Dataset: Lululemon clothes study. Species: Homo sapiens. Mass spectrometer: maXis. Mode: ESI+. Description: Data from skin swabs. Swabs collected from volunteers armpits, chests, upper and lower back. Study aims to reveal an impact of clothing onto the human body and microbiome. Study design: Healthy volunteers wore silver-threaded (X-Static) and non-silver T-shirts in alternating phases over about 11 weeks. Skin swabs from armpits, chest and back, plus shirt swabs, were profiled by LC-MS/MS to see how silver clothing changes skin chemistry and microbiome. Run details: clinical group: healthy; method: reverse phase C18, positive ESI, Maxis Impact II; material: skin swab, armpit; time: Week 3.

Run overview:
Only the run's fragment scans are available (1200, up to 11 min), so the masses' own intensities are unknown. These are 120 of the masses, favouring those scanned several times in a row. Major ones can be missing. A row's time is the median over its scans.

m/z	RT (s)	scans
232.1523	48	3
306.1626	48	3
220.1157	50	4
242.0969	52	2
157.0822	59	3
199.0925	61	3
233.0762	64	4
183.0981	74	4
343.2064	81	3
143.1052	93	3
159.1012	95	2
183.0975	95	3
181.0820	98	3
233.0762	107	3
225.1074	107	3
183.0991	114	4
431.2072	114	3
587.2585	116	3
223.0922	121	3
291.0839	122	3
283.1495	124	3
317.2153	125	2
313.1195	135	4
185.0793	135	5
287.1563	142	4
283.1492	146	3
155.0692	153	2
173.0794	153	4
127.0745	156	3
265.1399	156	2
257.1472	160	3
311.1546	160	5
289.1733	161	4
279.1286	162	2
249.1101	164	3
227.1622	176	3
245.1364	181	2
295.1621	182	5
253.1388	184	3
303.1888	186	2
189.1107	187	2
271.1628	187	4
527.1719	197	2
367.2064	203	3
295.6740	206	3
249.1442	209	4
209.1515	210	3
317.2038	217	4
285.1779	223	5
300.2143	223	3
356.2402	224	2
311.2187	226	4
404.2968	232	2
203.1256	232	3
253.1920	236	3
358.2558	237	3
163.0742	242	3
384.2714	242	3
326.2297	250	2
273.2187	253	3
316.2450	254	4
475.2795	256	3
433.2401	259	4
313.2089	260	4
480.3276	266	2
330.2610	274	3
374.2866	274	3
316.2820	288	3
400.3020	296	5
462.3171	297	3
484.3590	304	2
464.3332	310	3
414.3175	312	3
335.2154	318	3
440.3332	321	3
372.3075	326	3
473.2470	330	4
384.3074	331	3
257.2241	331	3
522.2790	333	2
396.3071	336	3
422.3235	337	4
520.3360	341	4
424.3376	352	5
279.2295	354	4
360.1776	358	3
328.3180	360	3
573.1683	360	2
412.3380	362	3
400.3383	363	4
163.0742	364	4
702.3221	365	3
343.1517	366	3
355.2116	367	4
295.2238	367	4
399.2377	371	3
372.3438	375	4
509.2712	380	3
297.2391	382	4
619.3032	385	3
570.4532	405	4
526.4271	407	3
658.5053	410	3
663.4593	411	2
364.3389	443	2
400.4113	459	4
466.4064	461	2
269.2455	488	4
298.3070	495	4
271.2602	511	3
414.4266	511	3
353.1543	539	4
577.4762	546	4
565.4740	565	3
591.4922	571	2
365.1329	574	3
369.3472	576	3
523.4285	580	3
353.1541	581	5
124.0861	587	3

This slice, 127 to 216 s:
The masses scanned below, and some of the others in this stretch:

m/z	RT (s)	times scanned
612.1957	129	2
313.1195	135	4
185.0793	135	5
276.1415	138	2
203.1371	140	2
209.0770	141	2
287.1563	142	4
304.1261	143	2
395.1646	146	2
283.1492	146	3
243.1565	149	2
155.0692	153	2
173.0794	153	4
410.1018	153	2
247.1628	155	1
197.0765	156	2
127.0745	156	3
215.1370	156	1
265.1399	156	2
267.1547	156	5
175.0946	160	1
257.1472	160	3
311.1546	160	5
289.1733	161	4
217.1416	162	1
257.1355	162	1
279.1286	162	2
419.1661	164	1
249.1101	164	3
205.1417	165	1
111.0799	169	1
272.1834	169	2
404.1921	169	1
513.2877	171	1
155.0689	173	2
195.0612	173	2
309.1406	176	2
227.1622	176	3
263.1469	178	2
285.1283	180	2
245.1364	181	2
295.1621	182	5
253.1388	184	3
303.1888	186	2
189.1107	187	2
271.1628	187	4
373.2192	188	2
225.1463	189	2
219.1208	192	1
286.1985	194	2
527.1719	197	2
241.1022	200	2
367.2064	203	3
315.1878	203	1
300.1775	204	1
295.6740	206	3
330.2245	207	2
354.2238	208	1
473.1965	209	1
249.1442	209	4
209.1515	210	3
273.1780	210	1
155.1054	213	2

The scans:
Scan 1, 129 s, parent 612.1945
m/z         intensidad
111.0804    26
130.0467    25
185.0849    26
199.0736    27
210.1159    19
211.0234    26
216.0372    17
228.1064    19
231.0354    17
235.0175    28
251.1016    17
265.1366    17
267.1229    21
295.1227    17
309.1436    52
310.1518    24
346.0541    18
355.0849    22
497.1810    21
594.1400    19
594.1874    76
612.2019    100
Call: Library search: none. Ranked ion formulas (unconfirmed): C31H31N3NaO9+ 0.16. Losses from the precursor: H2O to 594.1874.

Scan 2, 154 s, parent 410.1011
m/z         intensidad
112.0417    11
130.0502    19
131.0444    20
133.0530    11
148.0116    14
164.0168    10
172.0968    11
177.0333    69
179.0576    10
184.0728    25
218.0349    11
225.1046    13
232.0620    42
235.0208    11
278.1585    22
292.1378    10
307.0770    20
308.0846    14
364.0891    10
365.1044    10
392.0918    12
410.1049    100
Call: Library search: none. Ranked ion formulas (unconfirmed): C18H21FN3O3S2+ 0.62; C17H20N3O7S+ 0.37. The first would be C18H20FN3O3S2 as [M+H]+. Under C18H21FN3O3S2+: assigned ions: 392.0918 C18H19FN3O2S2+, 292.1378 C16H19FNO3+, 278.1585 C16H21FNO2+, 172.0968 C8H14NO3+, 131.0444 C4H7N2O3+, 130.0502 C5H8NO3+, 112.0417 C2H7FNO3+. Losses from the precursor: H2O to 392.0918.

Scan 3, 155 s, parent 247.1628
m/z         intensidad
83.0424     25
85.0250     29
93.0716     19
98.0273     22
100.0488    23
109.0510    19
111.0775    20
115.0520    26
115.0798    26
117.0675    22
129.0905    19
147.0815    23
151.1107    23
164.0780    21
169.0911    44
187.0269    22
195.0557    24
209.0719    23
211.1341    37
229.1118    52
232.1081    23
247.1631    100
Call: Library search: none. No formula scored well.

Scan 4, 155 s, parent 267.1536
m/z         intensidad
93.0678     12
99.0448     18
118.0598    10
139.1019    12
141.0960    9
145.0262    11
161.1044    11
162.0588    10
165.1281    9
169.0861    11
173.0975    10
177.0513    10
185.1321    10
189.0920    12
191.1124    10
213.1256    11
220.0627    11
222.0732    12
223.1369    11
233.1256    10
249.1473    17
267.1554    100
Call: Ion formula probably C13H24NaO4+. A better scan would help confirm this.

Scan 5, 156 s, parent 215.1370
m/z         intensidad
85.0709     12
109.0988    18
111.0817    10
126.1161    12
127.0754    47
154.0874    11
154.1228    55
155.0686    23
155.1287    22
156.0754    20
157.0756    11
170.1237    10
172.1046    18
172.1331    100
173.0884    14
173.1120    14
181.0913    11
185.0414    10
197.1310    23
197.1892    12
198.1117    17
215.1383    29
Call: Likely formula C10H18N2O3 ([M+H]+, ion C10H19N2O3+). A better scan would help confirm this. Confidence 0.93.
Structure candidates for C10H18N2O3 [M+H]+, most likely first: 0.35 Dethiobiotin, CC1NC(=O)NC1CCCCCC(=O)O; 0.14 2-[1-[(carbamoylamino)methyl]cyclohexyl]acetic acid, NC(=O)NCC1(CC(=O)O)CCCCC1; 0.51 none of these
Peaks: 215.1383 C10H19N2O3+ (precursor); 198.1117 C10H16NO3+; 172.1331 C9H18NO2+; 155.0686 C8H11O3+; 154.1228 C9H16NO+; 154.0874 C8H12NO2+; 127.0754 C7H11O2+; 111.0817 C7H11O+

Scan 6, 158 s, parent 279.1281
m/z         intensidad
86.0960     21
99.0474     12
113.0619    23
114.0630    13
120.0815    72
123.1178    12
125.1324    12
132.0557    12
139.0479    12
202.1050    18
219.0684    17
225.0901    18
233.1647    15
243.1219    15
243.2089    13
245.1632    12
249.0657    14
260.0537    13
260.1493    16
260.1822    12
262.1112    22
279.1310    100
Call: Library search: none. No formula scored well. Fragments with one fitting formula: 125.1324 C9H17+, 123.1178 C9H15+, 86.0960 C5H12N+.

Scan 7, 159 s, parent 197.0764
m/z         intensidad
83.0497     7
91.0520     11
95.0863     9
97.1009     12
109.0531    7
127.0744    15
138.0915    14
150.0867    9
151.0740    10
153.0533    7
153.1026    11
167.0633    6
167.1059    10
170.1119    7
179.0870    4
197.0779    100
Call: Likely formula C8H14O4 ([M+Na]+, ion C8H14NaO4+). A better scan would help confirm this. Confidence 0.72.
Structure candidates for C8H14O4 [M+Na]+, most likely first: 0.27 Fructone, CCOC(=O)CC1(C)OCCO1; 0.73 none of these
Peaks: 197.0779 C8H14NaO4+ (precursor); 151.0740 C7H12NaO2+; 95.0863 C7H11+; 83.0497 C5H7O+

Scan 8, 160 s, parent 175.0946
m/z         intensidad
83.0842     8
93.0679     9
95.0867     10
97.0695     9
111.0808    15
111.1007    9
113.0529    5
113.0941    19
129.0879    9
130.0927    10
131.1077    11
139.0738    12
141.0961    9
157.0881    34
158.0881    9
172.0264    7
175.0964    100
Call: Appears at about the same time as scan 7, and the two masses fit one molecule, C8H14O4, as [M+Na]+ there and [M+H]+ here. That would make the ion C8H15O4+.

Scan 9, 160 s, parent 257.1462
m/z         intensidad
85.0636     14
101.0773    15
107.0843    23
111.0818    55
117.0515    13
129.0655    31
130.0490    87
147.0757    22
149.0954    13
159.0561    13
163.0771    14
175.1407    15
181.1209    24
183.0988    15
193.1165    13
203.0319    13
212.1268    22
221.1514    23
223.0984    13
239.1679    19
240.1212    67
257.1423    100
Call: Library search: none. No formula scored well. Losses from the precursor: NH3 to 240.1212, CH3NO to 212.1268.

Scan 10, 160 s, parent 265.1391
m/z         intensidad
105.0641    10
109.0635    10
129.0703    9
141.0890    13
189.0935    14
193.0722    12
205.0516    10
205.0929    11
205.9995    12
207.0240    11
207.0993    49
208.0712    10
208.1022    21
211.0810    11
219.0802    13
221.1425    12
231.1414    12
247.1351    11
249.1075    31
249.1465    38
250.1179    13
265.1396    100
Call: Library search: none. Ranked ion formulas (unconfirmed): C10H21N2O6+ 0.28. Fragments with one fitting formula: 105.0641 C3H9N2O2+.

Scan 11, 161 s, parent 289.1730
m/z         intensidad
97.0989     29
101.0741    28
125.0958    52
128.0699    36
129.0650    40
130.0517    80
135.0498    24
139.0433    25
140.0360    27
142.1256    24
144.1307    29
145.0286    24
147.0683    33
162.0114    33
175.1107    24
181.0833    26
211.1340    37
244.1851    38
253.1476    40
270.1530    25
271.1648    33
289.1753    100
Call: Ion formula C13H25N2O5+; adduct and structure open. A better scan would help confirm this.

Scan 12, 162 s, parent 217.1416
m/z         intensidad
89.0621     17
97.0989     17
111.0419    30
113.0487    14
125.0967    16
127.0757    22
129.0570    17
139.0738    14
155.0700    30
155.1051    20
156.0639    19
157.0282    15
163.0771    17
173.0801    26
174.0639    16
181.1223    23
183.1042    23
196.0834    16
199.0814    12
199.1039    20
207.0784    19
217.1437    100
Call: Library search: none. No formula scored well. Losses from the precursor: 2 H2O to 181.1223.

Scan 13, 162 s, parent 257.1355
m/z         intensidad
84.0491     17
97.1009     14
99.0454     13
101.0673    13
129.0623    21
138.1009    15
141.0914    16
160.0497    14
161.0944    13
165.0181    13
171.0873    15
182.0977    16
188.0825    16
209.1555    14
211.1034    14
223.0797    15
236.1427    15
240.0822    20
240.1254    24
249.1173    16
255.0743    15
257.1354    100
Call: Ion formula probably C11H22NaO5+. Another ion of the same compound would help confirm this. Some main peaks are unassigned, so the spectrum may be mixed.

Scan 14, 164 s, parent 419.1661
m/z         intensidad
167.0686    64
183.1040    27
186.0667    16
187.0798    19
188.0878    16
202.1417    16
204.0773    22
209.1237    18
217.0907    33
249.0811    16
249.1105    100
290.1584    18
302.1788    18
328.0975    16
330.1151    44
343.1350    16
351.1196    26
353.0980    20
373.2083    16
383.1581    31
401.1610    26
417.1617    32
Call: Ion formula C22H27O8+; adduct and structure open. A better scan would help confirm this.

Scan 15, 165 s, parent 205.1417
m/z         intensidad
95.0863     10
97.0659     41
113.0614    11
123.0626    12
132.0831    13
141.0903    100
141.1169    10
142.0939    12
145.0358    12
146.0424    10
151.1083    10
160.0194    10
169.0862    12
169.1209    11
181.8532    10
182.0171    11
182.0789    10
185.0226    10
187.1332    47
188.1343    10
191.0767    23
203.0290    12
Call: Ion formula probably C10H21O4+. Confidence 0.57.
Peaks: 187.1332 C10H19O3+; 169.1209 C10H17O2+; 141.0903 C8H13O2+; 97.0659 C6H9O+; 95.0863 C7H11+

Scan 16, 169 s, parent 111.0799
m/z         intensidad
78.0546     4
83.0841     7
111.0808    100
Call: Ion formula probably C7H11O+. A better scan would help confirm this. Confidence 0.87.
Structure candidates for C7H10O [M+H]+, most likely first: 0.05 2,3-Dimethyl-2-cyclopenten-1-one, CC1=C(C)C(=O)CC1; 0.03 3,4-Dimethylcyclopent-2-enone, CC1=CC(=O)CC1C; 0.03 2-methylcyclohex-2-en-1-one, CC1=CCCCC1=O; 0.89 none of these
Peaks: 111.0808 C7H11O+ (precursor); 83.0841 C6H11+

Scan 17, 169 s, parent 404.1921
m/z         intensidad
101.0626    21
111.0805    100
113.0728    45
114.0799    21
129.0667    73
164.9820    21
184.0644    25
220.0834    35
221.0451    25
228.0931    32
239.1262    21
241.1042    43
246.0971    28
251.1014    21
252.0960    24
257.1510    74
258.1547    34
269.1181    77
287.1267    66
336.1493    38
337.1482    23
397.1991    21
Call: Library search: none. Ranked ion formulas (unconfirmed): C19H26N5O5+ 0.11. Fragments with one fitting formula: 113.0728 C5H9N2O+.

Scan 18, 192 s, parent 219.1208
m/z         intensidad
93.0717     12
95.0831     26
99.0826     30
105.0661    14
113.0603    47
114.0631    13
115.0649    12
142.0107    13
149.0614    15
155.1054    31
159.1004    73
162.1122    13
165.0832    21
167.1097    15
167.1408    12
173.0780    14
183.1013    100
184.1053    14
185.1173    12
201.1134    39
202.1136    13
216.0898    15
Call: Ion formula probably C10H19O5+. A better scan would help confirm this. Confidence 0.87.
Peaks: 201.1134 C10H17O4+; 183.1013 C10H15O3+; 159.1004 C8H15O3+; 155.1054 C9H15O2+; 149.0614 C9H9O2+; 113.0603 C6H9O2+; 93.0717 C7H9+

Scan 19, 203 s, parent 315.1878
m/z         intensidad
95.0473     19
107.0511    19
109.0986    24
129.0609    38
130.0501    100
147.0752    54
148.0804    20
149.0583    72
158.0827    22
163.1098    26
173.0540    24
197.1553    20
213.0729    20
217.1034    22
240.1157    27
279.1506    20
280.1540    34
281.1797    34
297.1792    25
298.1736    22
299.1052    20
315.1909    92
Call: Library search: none. No formula scored well. Losses from the precursor: H2O to 297.1792. Fragments with one fitting formula: 173.0540 C6H9N2O4+, 147.0752 C5H11N2O3+.

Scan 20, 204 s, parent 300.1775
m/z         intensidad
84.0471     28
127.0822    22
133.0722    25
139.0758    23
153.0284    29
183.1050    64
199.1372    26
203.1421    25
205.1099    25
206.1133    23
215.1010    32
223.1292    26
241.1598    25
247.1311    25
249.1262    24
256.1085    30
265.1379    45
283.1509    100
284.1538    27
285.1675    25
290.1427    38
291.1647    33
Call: Ion formula probably C15H26NO5+. A better scan would help confirm this.

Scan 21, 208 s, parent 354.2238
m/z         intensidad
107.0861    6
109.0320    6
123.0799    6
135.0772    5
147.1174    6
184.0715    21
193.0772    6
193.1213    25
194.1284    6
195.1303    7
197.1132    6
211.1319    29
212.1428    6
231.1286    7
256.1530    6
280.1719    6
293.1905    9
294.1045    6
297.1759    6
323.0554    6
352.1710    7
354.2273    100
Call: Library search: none. No formula scored well. Fragments with one fitting formula: 107.0861 C8H11+.

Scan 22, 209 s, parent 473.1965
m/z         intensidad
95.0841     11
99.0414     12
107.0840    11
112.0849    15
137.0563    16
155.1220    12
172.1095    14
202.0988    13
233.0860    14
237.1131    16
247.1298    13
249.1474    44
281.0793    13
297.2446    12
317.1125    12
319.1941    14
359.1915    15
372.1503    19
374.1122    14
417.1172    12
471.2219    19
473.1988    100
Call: Likely formula C20H34O11 ([M+Na]+, ion C20H34NaO11+). Confidence 0.84. Likely class: Carboxylic acids and derivatives. Another ion of the same compound would help confirm this.
Peaks: 473.1988 C20H34NaO11+ (precursor); 359.1915 C14H31O10+; 319.1941 C19H27O4+; 247.1298 C13H20NaO3+; 237.1131 C13H17O4+; 137.0563 C6H10NaO2+; 99.0414 C3H8NaO2+

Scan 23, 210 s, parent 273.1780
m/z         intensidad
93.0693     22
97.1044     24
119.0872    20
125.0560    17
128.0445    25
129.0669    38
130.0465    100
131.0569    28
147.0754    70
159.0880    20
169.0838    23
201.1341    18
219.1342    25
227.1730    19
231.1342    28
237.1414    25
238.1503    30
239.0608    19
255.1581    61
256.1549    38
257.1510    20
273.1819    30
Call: Ion formula probably C13H25N2O4+. Confidence 0.88. Likely class: Carboxylic acids and derivatives. A better scan would help confirm this.
Peaks: 273.1819 C13H25N2O4+ (precursor); 257.1510 C12H21N2O4+; 256.1549 C13H22NO4+; 231.1342 C10H19N2O4+; 227.1730 C12H23N2O2+; 219.1342 C9H19N2O4+; 147.0754 C5H11N2O3+; 129.0669 C5H9N2O2+; 125.0560 C2H9N2O4+; 119.0872 C9H11+; 93.0693 C7H9+

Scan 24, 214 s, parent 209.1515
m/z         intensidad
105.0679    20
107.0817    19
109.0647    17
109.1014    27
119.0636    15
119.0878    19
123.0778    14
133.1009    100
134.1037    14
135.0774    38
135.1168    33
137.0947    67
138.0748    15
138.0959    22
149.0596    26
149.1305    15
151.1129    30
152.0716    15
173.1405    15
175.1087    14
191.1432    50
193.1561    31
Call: Ion formula C13H21O2+; adduct and structure open. A better scan would help confirm this. Confidence 0.98.
Peaks: 191.1432 C13H19O+; 151.1129 C10H15O+; 137.0947 C9H13O+; 135.1168 C10H15+; 133.1009 C10H13+; 109.1014 C8H13+; 109.0647 C7H9O+

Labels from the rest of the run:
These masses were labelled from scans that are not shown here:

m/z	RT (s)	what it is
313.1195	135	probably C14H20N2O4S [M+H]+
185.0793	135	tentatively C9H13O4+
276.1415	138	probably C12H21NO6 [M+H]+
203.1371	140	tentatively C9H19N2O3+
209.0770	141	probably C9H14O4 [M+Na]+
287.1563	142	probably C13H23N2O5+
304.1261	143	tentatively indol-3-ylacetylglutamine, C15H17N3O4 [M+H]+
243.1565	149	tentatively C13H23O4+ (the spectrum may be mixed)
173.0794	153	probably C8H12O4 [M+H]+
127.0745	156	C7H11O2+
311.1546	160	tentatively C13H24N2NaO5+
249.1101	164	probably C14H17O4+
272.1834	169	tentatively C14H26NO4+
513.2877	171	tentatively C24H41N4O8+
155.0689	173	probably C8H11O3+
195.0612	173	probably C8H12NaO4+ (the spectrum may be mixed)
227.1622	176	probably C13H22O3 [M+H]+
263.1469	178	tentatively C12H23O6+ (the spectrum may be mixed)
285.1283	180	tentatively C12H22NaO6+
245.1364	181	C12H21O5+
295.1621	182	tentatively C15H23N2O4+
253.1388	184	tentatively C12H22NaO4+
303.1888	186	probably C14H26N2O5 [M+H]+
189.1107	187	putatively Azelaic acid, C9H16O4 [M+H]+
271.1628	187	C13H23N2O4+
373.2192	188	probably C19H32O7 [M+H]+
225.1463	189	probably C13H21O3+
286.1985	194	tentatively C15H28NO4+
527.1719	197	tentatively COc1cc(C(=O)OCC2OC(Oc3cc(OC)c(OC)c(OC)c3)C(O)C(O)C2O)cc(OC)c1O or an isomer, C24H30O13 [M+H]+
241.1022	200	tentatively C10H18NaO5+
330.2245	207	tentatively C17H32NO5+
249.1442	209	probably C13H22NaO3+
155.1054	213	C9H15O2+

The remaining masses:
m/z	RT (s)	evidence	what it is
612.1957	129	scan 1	not assigned
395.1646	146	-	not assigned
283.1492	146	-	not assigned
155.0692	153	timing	probably [M+H-H2O]+ of the molecule that gives 173.0794 (C8H12O4)
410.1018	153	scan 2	not assigned
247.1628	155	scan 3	not assigned
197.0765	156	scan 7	probably C8H14O4 [M+Na]+
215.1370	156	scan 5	probably C10H18N2O3 [M+H]+
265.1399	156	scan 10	not assigned
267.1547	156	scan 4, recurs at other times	tentatively C13H24NaO4+ (perhaps background, or a peak's tail)
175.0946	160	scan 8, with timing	probably [M+H]+ of the molecule that gives 197.0765 (C8H14O4)
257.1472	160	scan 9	not assigned
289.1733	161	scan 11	probably C13H25N2O5+
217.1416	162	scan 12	not assigned
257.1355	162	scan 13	tentatively C11H22NaO5+ (the spectrum may be mixed)
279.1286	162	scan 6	not assigned
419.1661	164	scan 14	probably C22H27O8+
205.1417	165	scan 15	tentatively C10H21O4+
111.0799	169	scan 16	tentatively C7H11O+
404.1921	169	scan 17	not assigned
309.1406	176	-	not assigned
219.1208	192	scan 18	tentatively C10H19O5+
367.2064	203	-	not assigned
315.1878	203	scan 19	not assigned
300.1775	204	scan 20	tentatively C15H26NO5+
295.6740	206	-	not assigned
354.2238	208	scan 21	not assigned
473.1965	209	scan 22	probably C20H34O11 [M+Na]+
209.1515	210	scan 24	probably C13H21O2+
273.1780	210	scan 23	tentatively C13H25N2O4+

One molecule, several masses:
- At 153 s, 2 masses probably come from one molecule, C8H12O4: 173.0794 [M+H]+ and 155.0692 [M+H-H2O]+.
- At 156 s, 2 masses probably come from one molecule, C8H14O4: 197.0765 [M+Na]+ and 175.0946 [M+H]+.